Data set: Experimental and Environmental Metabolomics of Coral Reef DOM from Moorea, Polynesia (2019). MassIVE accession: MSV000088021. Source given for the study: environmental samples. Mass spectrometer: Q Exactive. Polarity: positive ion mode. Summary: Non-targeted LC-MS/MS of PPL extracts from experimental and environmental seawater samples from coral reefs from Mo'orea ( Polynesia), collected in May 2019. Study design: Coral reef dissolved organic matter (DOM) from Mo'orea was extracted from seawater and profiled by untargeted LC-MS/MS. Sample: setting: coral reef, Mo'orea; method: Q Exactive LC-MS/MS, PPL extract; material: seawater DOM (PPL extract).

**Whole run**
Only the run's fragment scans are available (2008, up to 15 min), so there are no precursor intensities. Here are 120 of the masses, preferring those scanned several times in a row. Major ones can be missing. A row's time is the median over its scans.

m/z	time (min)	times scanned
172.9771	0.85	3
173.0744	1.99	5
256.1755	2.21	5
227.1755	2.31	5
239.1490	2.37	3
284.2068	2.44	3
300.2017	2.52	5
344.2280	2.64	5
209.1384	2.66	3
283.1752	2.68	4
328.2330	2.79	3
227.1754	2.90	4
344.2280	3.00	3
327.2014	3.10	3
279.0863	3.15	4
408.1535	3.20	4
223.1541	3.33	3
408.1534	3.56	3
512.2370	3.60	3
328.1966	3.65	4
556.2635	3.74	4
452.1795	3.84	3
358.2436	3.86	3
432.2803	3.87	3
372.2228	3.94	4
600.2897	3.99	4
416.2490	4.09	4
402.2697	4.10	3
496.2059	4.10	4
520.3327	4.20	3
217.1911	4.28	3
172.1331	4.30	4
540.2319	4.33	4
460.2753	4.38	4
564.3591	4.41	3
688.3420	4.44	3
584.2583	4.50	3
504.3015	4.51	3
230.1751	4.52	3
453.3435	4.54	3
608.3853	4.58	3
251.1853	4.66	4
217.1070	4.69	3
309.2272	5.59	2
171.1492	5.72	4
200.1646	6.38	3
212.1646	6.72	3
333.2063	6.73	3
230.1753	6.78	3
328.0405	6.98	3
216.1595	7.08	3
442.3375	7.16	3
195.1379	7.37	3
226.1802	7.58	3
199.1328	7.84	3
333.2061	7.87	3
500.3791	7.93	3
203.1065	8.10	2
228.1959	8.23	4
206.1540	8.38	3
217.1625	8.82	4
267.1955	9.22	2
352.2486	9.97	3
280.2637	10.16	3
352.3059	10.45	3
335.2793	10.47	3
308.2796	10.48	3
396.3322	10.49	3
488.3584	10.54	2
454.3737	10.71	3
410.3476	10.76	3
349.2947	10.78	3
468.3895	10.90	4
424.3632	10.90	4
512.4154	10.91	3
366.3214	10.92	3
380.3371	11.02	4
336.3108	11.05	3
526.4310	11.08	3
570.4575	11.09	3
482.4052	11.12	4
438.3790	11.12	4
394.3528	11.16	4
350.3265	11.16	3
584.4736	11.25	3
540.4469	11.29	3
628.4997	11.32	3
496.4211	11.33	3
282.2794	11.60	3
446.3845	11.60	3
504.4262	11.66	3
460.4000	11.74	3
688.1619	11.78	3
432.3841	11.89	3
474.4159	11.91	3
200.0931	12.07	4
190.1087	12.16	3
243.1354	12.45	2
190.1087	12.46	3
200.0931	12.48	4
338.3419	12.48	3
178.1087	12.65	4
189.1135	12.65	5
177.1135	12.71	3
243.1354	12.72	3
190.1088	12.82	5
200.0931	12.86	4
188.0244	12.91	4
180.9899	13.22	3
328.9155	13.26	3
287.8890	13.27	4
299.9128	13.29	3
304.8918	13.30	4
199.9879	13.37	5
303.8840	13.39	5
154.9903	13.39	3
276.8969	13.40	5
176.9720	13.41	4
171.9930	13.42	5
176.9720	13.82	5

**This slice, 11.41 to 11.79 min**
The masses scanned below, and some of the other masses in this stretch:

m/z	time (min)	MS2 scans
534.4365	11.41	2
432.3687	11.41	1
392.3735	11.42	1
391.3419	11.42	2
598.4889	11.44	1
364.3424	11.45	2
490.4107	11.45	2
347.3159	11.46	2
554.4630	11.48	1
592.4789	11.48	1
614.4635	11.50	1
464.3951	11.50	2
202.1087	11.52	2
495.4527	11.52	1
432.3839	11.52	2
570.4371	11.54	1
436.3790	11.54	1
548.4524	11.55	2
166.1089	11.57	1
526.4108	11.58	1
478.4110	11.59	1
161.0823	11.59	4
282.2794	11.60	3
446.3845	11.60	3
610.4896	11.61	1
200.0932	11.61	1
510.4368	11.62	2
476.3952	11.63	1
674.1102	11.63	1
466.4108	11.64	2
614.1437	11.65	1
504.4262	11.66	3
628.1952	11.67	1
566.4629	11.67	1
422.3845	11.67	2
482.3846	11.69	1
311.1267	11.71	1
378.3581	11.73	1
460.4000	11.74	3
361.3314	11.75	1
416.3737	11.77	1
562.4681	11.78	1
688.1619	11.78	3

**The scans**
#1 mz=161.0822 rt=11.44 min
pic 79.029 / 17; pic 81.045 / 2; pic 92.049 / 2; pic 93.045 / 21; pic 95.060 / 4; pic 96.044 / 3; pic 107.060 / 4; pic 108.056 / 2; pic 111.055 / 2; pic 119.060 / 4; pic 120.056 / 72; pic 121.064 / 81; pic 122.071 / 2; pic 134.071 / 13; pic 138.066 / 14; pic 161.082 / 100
Composition C8H9N4+; not identified further.
Peak formulas, by exact mass: 79.029 = C4H3N2+ (loss of C4H6N2); 93.045 = C5H5N2+ (loss of C3H4N2); 95.060 = C5H7N2+ (loss of C3H2N2); 107.060 = C6H7N2+ (loss of C2H2N2); 119.060 = C7H7N2+ (loss of CH2N2); 120.056 = C6H6N3+ (loss of C2H3N); 121.064 = C6H7N3+•; 134.071 = C7H8N3+ (loss of HCN); 161.082 = C8H9N4+ precursor

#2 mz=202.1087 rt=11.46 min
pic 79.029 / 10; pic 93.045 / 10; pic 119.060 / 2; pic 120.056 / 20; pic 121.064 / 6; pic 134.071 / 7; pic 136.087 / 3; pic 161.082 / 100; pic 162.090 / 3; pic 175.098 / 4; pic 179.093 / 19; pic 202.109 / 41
Composition C10H12N5+; not identified further.
Peak formulas, by exact mass: 79.029 = C4H3N2+ (loss of C6H9N3); 93.045 = C5H5N2+ (loss of C5H7N3); 120.056 = C6H6N3+ (loss of C4H6N2); 134.071 = C7H8N3+ (loss of C3H4N2); 161.082 = C8H9N4+ (loss of C2H3N); 175.098 = C9H11N4+ (loss of HCN); 202.109 = C10H12N5+ precursor

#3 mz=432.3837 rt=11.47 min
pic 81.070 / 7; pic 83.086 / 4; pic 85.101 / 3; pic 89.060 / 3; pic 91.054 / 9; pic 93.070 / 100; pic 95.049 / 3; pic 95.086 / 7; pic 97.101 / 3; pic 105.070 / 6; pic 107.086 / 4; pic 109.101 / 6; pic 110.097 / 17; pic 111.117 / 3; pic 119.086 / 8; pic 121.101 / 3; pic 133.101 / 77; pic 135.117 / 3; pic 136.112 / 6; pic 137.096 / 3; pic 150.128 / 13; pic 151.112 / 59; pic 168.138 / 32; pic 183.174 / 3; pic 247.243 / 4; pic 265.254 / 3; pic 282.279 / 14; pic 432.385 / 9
Likely formula C28H49NO2 ([M+H]+, ion C28H50NO2+).
Peak formulas, by exact mass: 81.070 = C6H9+; 91.054 = C7H7+; 93.070 = C7H9+; 95.086 = C7H11+; 105.070 = C8H9+; 109.101 = C8H13+; 110.097 = C7H12N+; 119.086 = C9H11+; 133.101 = C10H13+; 136.112 = C9H14N+; 150.128 = C10H16N+; 151.112 = C10H15O+; 168.138 = C10H18NO+; 282.279 = C18H36NO+ (loss of C10H14O); 432.385 = C28H50NO2+ precursor

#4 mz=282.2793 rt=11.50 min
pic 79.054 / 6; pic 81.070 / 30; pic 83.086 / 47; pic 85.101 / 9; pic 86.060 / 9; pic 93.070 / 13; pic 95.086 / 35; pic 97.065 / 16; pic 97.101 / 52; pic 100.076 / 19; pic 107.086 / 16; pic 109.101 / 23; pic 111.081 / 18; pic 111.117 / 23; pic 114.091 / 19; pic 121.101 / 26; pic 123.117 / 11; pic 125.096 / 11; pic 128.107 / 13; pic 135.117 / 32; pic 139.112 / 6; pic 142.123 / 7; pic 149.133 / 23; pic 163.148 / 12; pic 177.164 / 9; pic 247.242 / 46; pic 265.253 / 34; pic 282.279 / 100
Composition C18H36NO+; not identified further. Likely class: Fatty Acyls.
Peak formulas, by exact mass: 79.054 = C6H7+; 81.070 = C6H9+; 83.086 = C6H11+ (loss of C12H25NO); 85.101 = C6H13+ (loss of C12H23NO); 86.060 = C4H8NO+ (loss of C14H28); 93.070 = C7H9+; 95.086 = C7H11+ (loss of C11H25NO); 97.065 = C6H9O+ (loss of C12H27N); 97.101 = C7H13+ (loss of C11H23NO); 100.076 = C5H10NO+ (loss of C13H26); 107.086 = C8H11+; 109.101 = C8H13+ (loss of C10H23NO); 111.081 = C7H11O+ (loss of C11H25N); 111.117 = C8H15+ (loss of C10H21NO); 114.091 = C6H12NO+ (loss of C12H24); 121.101 = C9H13+; 123.117 = C9H15+ (loss of C9H21NO); 125.096 = C8H13O+ (loss of C10H23N); 128.107 = C7H14NO+ (loss of C11H22); 135.117 = C10H15+; 139.112 = C9H15O+ (loss of C9H21N); 142.123 = C8H16NO+ (loss of C10H20); 149.133 = C11H17+; 247.242 = C18H31+ (loss of H2O + NH3); 265.253 = C18H33O+ (loss of NH3); 282.279 = C18H36NO+ precursor

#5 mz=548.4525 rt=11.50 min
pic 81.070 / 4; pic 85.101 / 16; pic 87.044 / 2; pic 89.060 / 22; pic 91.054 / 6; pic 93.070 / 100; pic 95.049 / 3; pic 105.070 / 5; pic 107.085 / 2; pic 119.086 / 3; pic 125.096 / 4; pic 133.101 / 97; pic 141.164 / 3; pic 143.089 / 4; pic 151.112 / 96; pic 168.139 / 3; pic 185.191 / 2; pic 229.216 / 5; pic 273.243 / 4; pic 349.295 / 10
Tentative composition C30H62NO7+. Another ion of the same compound would help confirm this.
Peak formulas, by exact mass: 85.101 = C6H13+; 91.054 = C7H7+; 93.070 = C7H9+; 105.070 = C8H9+; 133.101 = C10H13+; 151.112 = C10H15O+; 229.216 = C14H29O2+; 349.295 = C19H41O5+ (loss of C11H21NO2)

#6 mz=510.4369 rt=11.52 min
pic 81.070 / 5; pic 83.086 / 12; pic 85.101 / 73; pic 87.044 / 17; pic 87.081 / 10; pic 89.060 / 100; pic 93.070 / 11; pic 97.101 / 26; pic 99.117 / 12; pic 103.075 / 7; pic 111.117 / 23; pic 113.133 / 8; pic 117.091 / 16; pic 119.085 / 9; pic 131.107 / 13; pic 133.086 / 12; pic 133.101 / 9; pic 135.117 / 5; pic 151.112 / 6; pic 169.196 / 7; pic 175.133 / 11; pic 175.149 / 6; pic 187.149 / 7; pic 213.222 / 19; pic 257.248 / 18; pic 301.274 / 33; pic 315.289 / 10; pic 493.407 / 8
[M+NH4]+ of C27H56O7; a weak lead is CCCCCCCCCCCCCCCOCCOCCOCCOCCOCCOCCO or something close to it.
Peak formulas, by exact mass: 81.070 = C6H9+; 83.086 = C6H11+; 85.101 = C6H13+; 87.044 = C4H7O2+; 87.081 = C5H11O+; 93.070 = C7H9+; 97.101 = C7H13+; 99.117 = C7H15+; 103.075 = C5H11O2+; 111.117 = C8H15+; 113.133 = C8H17+; 117.091 = C6H13O2+; 119.085 = C9H11+; 131.107 = C7H15O2+; 133.101 = C10H13+; 135.117 = C10H15+; 151.112 = C10H15O+; 169.196 = C12H25+; 175.133 = C9H19O3+; 175.149 = C13H19+; 187.149 = C14H19+; 213.222 = C14H29O+; 257.248 = C16H33O2+

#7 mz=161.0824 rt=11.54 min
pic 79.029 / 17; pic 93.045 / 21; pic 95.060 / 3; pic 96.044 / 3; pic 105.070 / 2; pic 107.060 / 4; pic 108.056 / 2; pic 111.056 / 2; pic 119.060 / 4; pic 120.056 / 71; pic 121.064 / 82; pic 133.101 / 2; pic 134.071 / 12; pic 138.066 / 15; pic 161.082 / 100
Composition C8H9N4+; not identified further.
Peak formulas, by exact mass: 79.029 = C4H3N2+ (loss of C4H6N2); 93.045 = C5H5N2+ (loss of C3H4N2); 95.060 = C5H7N2+ (loss of C3H2N2); 107.060 = C6H7N2+ (loss of C2H2N2); 119.060 = C7H7N2+ (loss of CH2N2); 120.056 = C6H6N3+ (loss of C2H3N); 121.064 = C6H7N3+•; 134.071 = C7H8N3+ (loss of HCN); 161.082 = C8H9N4+ precursor

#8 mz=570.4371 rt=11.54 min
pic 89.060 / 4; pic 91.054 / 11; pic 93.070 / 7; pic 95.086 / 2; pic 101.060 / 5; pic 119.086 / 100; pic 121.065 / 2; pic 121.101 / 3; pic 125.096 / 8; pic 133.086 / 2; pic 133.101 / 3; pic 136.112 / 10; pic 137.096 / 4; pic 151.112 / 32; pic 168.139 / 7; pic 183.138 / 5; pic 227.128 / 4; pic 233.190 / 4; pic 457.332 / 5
Ranked ion formulas (unconfirmed): C32H60NO7+ 0.87. If C32H60NO7+: fragment formulas: 457.332 C29H45O4+, 233.190 C16H25O+, 183.138 C11H19O2+, 168.139 C10H18NO+, 151.112 C10H15O+, 137.096 C9H13O+, 125.096 C8H13O+, 119.086 C9H11+, 101.060 C5H9O2+, 93.070 C7H9+, 91.054 C7H7+.

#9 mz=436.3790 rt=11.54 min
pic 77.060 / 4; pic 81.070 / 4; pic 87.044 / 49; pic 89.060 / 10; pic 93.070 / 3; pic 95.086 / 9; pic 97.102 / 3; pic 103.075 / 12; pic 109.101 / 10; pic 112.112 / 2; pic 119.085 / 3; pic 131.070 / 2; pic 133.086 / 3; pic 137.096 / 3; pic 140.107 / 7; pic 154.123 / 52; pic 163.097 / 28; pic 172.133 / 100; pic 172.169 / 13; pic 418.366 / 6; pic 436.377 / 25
Likely formula C27H49NO3 ([M+H]+, ion C27H50NO3+).
Peak formulas, by exact mass: 77.060 = C3H9O2+; 87.044 = C4H7O2+; 95.086 = C7H11+; 103.075 = C5H11O2+; 109.101 = C8H13+; 140.107 = C8H14NO+; 154.123 = C9H16NO+; 172.133 = C9H18NO2+; 172.169 = C10H22NO+; 436.377 = C27H50NO3+ precursor

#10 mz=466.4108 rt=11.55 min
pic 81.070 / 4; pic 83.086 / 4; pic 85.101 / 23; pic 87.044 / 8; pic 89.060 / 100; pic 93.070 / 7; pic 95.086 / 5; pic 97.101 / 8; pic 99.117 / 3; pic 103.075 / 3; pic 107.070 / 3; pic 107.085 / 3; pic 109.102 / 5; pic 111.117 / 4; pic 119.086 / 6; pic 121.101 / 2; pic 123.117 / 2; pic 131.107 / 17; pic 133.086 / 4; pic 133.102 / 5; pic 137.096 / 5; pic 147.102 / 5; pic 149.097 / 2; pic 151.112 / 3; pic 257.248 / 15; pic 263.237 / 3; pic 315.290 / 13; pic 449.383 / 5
Likely formula C25H52O6 ([M+NH4]+, ion C25H56NO6+). Likely class: Organooxygen compounds.
Chance of each structure for C25H52O6 [M+NH4]+: CCCCCCCCCCCCOCCOCCOCC(C)OCC(C)OCC(C)O (in silico) (0.11); CCCCCCCCCCCCOCC(C)OCC(C)OCC(C)OCCOCCO (0.06); something else (0.83)
Peak formulas, by exact mass: 81.070 = C6H9+; 83.086 = C6H11+; 85.101 = C6H13+; 87.044 = C4H7O2+; 93.070 = C7H9+; 95.086 = C7H11+; 97.101 = C7H13+; 109.102 = C8H13+; 119.086 = C9H11+; 131.107 = C7H15O2+; 133.102 = C10H13+; 137.096 = C9H13O+; 147.102 = C7H15O3+; 449.383 = C25H53O6+ (loss of NH3)

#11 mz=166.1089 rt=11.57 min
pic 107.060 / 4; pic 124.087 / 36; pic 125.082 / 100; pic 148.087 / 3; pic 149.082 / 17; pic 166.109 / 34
Composition C7H12N5+; not identified further.
Peak formulas, by exact mass: 124.087 = C6H10N3+ (loss of CH2N2); 125.082 = C5H9N4+ (loss of C2H3N); 149.082 = C7H9N4+ (loss of NH3); 166.109 = C7H12N5+ precursor

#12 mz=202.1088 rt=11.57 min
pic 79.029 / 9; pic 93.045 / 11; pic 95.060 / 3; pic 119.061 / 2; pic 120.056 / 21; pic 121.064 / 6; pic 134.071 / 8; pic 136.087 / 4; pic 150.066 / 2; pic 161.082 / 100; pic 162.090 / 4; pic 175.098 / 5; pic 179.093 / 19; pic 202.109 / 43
Composition C10H12N5+; not identified further.
Peak formulas, by exact mass: 79.029 = C4H3N2+ (loss of C6H9N3); 93.045 = C5H5N2+ (loss of C5H7N3); 120.056 = C6H6N3+ (loss of C4H6N2); 134.071 = C7H8N3+ (loss of C3H4N2); 161.082 = C8H9N4+ (loss of C2H3N); 175.098 = C9H11N4+ (loss of HCN); 202.109 = C10H12N5+ precursor

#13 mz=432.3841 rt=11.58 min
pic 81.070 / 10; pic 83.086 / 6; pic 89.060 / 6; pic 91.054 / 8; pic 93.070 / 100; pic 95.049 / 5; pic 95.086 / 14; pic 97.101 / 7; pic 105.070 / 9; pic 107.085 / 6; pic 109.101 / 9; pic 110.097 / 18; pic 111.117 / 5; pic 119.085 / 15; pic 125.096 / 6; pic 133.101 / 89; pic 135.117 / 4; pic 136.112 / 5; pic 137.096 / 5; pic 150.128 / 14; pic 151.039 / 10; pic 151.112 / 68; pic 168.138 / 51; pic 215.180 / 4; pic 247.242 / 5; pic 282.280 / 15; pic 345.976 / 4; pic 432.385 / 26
Likely formula C28H49NO2 ([M+H]+, ion C28H50NO2+).
Peak formulas, by exact mass: 81.070 = C6H9+; 83.086 = C6H11+; 91.054 = C7H7+; 93.070 = C7H9+; 95.049 = C6H7O+; 95.086 = C7H11+; 97.101 = C7H13+; 105.070 = C8H9+; 107.085 = C8H11+; 109.101 = C8H13+; 110.097 = C7H12N+; 111.117 = C8H15+; 119.085 = C9H11+; 125.096 = C8H13O+; 133.101 = C10H13+; 135.117 = C10H15+; 136.112 = C9H14N+; 137.096 = C9H13O+; 150.128 = C10H16N+; 151.112 = C10H15O+; 168.138 = C10H18NO+; 215.180 = C16H23+; 247.242 = C18H31+ (loss of C10H19NO2); 282.280 = C18H36NO+ (loss of C10H14O); 432.385 = C28H50NO2+ precursor

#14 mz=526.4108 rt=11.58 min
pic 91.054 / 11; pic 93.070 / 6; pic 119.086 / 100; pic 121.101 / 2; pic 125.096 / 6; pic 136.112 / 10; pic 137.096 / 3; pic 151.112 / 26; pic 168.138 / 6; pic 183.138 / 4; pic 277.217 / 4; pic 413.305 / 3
Tentative composition C30H56NO6+. A better scan would help confirm this.
Peak formulas, by exact mass: 91.054 = C7H7+; 93.070 = C7H9+; 119.086 = C9H11+; 125.096 = C8H13O+; 151.112 = C10H15O+; 168.138 = C10H18NO+; 277.217 = C18H29O2+

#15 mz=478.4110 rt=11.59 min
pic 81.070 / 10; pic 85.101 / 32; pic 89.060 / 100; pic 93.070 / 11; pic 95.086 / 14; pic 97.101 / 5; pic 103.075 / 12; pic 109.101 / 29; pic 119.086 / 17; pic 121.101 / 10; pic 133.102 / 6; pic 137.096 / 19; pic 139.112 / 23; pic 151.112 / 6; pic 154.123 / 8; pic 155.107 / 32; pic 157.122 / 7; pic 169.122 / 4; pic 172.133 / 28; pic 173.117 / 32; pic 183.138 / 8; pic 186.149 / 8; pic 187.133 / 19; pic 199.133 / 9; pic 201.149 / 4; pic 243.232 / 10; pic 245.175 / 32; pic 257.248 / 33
Tentative composition C26H56NO6+.
Peak formulas, by exact mass: 81.070 = C6H9+; 85.101 = C6H13+; 93.070 = C7H9+; 95.086 = C7H11+; 97.101 = C7H13+; 103.075 = C5H11O2+; 109.101 = C8H13+; 119.086 = C9H11+; 121.101 = C9H13+; 133.102 = C10H13+; 137.096 = C9H13O+; 139.112 = C9H15O+; 151.112 = C10H15O+; 154.123 = C9H16NO+; 155.107 = C9H15O2+; 157.122 = C9H17O2+; 169.122 = C10H17O2+; 172.133 = C9H18NO2+; 173.117 = C9H17O3+; 183.138 = C11H19O2+; 186.149 = C10H20NO2+; 187.133 = C10H19O3+; 199.133 = C11H19O3+; 201.149 = C11H21O3+; 243.232 = C15H31O2+; 245.175 = C13H25O4+; 257.248 = C16H33O2+

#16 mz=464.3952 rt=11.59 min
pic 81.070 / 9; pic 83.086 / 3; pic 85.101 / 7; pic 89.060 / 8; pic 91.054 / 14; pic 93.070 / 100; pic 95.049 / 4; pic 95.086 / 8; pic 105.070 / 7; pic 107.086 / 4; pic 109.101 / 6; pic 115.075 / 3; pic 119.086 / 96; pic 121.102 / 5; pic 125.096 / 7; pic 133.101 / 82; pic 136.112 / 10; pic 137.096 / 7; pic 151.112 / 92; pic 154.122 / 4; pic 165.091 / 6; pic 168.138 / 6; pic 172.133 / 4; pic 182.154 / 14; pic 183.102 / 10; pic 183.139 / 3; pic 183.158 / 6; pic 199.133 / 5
Tentative composition C25H54NO6+. Another ion of the same compound would help confirm this.
Peak formulas, by exact mass: 81.070 = C6H9+; 85.101 = C6H13+; 91.054 = C7H7+; 93.070 = C7H9+; 95.086 = C7H11+; 105.070 = C8H9+; 107.086 = C8H11+; 109.101 = C8H13+; 119.086 = C9H11+; 121.102 = C9H13+; 125.096 = C8H13O+; 133.101 = C10H13+; 136.112 = C9H14N+; 137.096 = C9H13O+; 151.112 = C10H15O+; 165.091 = C10H13O2+; 168.138 = C10H18NO+; 182.154 = C11H20NO+; 183.102 = C10H15O3+; 199.133 = C11H19O3+

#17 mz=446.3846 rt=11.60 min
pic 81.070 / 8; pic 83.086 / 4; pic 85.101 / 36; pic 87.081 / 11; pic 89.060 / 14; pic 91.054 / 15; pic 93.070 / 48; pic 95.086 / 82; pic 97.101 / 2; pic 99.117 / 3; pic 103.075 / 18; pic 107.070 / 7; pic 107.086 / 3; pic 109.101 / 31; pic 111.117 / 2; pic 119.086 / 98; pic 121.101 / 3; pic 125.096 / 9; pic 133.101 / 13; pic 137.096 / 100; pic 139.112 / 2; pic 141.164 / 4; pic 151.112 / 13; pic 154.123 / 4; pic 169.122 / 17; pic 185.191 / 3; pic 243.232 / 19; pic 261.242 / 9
Likely formula C25H48O5 ([M+NH4]+, ion C25H52NO5+).
Peak formulas, by exact mass: 81.070 = C6H9+; 85.101 = C6H13+; 87.081 = C5H11O+; 91.054 = C7H7+; 93.070 = C7H9+; 95.086 = C7H11+; 103.075 = C5H11O2+; 107.070 = C4H11O3+; 109.101 = C8H13+; 119.086 = C9H11+; 125.096 = C8H13O+; 133.101 = C10H13+; 137.096 = C9H13O+; 141.164 = C10H21+; 151.112 = C10H15O+; 154.123 = C9H16NO+; 169.122 = C10H17O2+; 243.232 = C15H31O2+; 261.242 = C15H33O3+ (loss of C10H19NO2)

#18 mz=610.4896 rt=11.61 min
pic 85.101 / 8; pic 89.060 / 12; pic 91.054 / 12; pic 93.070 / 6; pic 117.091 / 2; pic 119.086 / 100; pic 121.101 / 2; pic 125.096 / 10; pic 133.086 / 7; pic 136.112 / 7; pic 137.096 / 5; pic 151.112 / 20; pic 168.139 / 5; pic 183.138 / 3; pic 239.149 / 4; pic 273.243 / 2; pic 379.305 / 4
Ranked ion formulas (unconfirmed): C32H68NO9+ 0.52. Top candidate: [M+NH4]+ of C32H64O9. If C32H68NO9+: assigned product ions: 168.139 C10H18NO+, 151.112 C10H15O+, 137.096 C9H13O+, 125.096 C8H13O+, 119.086 C9H11+, 93.070 C7H9+, 91.054 C7H7+, 85.101 C6H13+.

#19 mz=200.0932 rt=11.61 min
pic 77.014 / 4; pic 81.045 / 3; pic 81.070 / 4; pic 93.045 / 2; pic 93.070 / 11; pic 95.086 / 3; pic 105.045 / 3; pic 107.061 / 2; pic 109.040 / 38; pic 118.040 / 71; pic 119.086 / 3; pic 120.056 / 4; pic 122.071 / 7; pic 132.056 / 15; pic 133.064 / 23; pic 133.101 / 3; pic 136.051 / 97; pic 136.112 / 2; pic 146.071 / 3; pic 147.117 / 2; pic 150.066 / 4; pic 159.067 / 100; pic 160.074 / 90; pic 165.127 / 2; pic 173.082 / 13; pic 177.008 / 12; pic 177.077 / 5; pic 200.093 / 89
Composition C10H10N5+; not identified further.
Peak formulas, by exact mass: 118.040 = C6H4N3+ (loss of C4H6N2); 122.071 = C6H8N3+ (loss of C4H2N2); 132.056 = C7H6N3+ (loss of C3H4N2); 133.064 = C7H7N3+•; 159.067 = C8H7N4+ (loss of C2H3N); 160.074 = C8H8N4+•; 173.082 = C9H9N4+ (loss of HCN); 200.093 = C10H10N5+ precursor

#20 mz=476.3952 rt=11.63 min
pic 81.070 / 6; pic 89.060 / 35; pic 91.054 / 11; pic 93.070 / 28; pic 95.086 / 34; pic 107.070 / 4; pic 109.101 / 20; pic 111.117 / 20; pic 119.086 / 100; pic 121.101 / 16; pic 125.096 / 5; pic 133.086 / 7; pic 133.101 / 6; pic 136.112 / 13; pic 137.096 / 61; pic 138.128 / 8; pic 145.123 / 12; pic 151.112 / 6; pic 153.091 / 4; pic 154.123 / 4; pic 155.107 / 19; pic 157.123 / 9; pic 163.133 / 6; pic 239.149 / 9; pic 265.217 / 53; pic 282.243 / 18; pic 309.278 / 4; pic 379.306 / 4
Tentative composition C26H54NO6+. The call may need more than this one scan.
Peak formulas, by exact mass: 81.070 = C6H9+; 91.054 = C7H7+; 93.070 = C7H9+; 95.086 = C7H11+; 109.101 = C8H13+; 111.117 = C8H15+; 119.086 = C9H11+; 121.101 = C9H13+; 125.096 = C8H13O+; 133.101 = C10H13+; 137.096 = C9H13O+; 145.123 = C8H17O2+; 151.112 = C10H15O+; 154.123 = C9H16NO+; 155.107 = C9H15O2+; 157.123 = C9H17O2+; 163.133 = C8H19O3+; 239.149 = C10H23O6+; 379.306 = C20H43O6+ (loss of C6H11N)

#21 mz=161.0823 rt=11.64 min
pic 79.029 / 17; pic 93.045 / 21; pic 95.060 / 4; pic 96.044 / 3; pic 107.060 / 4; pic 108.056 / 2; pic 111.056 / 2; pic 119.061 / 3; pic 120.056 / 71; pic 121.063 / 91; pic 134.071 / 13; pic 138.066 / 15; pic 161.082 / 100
Composition C8H9N4+; not identified further.
Peak formulas, by exact mass: 79.029 = C4H3N2+ (loss of C4H6N2); 93.045 = C5H5N2+ (loss of C3H4N2); 107.060 = C6H7N2+ (loss of C2H2N2); 120.056 = C6H6N3+ (loss of C2H3N); 121.063 = C6H7N3+•; 134.071 = C7H8N3+ (loss of HCN); 161.082 = C8H9N4+ precursor

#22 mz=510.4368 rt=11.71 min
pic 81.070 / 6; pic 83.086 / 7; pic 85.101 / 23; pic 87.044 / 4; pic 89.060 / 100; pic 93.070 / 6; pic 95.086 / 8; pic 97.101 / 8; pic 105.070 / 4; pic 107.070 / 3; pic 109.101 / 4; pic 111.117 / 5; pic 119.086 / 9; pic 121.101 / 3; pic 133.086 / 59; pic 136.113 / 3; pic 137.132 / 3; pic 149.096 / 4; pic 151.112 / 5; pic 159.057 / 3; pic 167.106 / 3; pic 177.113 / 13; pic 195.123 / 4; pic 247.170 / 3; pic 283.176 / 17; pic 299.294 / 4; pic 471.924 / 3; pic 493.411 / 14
Likely formula C27H56O7 ([M+NH4]+, ion C27H60NO7+). Likely class: Organooxygen compounds.
Chance of each structure for C27H56O7 [M+NH4]+: CCCCCCCCCCCCCCCOCCOCCOCCOCCOCCOCCO (0.50); something else (0.50)
Peak formulas, by exact mass: 81.070 = C6H9+; 83.086 = C6H11+; 85.101 = C6H13+; 87.044 = C4H7O2+; 93.070 = C7H9+; 95.086 = C7H11+; 97.101 = C7H13+; 109.101 = C8H13+; 111.117 = C8H15+; 119.086 = C9H11+; 149.096 = C10H13O+; 151.112 = C10H15O+; 283.176 = C12H27O7+; 493.411 = C27H57O7+ (loss of NH3)

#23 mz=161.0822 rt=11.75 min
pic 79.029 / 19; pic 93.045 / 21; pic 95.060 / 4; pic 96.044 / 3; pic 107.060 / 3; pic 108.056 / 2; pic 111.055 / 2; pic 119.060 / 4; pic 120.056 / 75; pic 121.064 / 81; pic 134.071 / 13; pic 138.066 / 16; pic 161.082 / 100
Composition C8H9N4+; not identified further.
Peak formulas, by exact mass: 79.029 = C4H3N2+ (loss of C4H6N2); 93.045 = C5H5N2+ (loss of C3H4N2); 95.060 = C5H7N2+ (loss of C3H2N2); 107.060 = C6H7N2+ (loss of C2H2N2); 119.060 = C7H7N2+ (loss of CH2N2); 120.056 = C6H6N3+ (loss of C2H3N); 121.064 = C6H7N3+•; 134.071 = C7H8N3+ (loss of HCN); 161.082 = C8H9N4+ precursor

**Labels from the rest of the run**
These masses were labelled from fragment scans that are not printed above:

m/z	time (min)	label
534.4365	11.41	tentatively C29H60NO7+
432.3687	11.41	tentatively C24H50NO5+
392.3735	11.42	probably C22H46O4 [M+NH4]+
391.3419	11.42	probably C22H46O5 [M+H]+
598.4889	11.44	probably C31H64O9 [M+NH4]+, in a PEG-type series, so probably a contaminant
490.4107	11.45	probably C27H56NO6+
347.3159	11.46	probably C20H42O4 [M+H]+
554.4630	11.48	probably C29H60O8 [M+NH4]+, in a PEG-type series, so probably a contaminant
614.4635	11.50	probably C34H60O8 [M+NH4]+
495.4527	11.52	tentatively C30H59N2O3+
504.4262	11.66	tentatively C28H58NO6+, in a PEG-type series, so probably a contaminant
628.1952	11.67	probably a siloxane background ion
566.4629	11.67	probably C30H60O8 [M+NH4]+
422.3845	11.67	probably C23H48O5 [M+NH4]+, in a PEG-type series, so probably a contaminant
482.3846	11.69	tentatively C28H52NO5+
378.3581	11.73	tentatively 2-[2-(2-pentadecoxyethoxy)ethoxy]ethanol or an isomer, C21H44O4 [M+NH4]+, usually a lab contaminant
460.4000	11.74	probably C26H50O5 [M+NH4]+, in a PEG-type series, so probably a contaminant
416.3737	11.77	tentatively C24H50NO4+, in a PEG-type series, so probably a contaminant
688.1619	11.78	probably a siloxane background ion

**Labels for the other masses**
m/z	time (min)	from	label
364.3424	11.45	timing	probably [M+NH4]+ of the molecule that gives 347.3159 (C20H42O4)
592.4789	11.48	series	probably an ethoxylated polymer, in a series with steps of C2H4O
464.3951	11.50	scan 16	tentatively C25H54NO6+
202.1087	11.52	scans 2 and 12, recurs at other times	C10H12N5+ (perhaps background, or a peak's tail)
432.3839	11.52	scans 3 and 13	probably C28H49NO2 [M+H]+
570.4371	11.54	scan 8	not assigned
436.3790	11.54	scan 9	probably C27H49NO3 [M+H]+
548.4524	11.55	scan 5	tentatively C30H62NO7+, in a PEG-type series, so probably a contaminant
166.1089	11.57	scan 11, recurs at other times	C7H12N5+ (perhaps background, or a peak's tail)
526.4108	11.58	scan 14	tentatively C30H56NO6+
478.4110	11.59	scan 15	tentatively C26H56NO6+
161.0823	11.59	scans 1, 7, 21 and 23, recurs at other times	C8H9N4+ (perhaps background, or a peak's tail)
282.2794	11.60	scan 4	C18H36NO+
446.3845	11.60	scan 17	probably C25H48O5 [M+NH4]+
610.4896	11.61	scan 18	not assigned
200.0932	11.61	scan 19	C10H10N5+
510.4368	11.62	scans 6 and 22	tentatively CCCCCCCCCCCCCCCOCCOCCOCCOCCOCCOCCO or an isomer, C27H56O7 [M+NH4]+, usually a lab contaminant
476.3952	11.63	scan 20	tentatively C26H54NO6+
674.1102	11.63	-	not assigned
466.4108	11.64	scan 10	probably C25H52O6 [M+NH4]+, in a PEG-type series, so probably a contaminant
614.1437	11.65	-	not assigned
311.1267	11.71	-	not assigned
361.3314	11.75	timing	probably [M+H]+ of the molecule that gives 378.3581 (tentatively 2-[2-(2-pentadecoxyethoxy)ethoxy]ethanol or an isomer), usually a lab contaminant
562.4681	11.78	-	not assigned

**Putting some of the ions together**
- At 11.46 min, 2 masses probably come from one molecule, C20H42O4: 347.3159 [M+H]+ and 364.3424 [M+NH4]+.
- At 11.73 min, 2 masses probably come from one molecule, tentatively 2-[2-(2-pentadecoxyethoxy)ethoxy]ethanol or an isomer (C21H44O4), usually a lab contaminant: 378.3581 [M+NH4]+ and 361.3314 [M+H]+.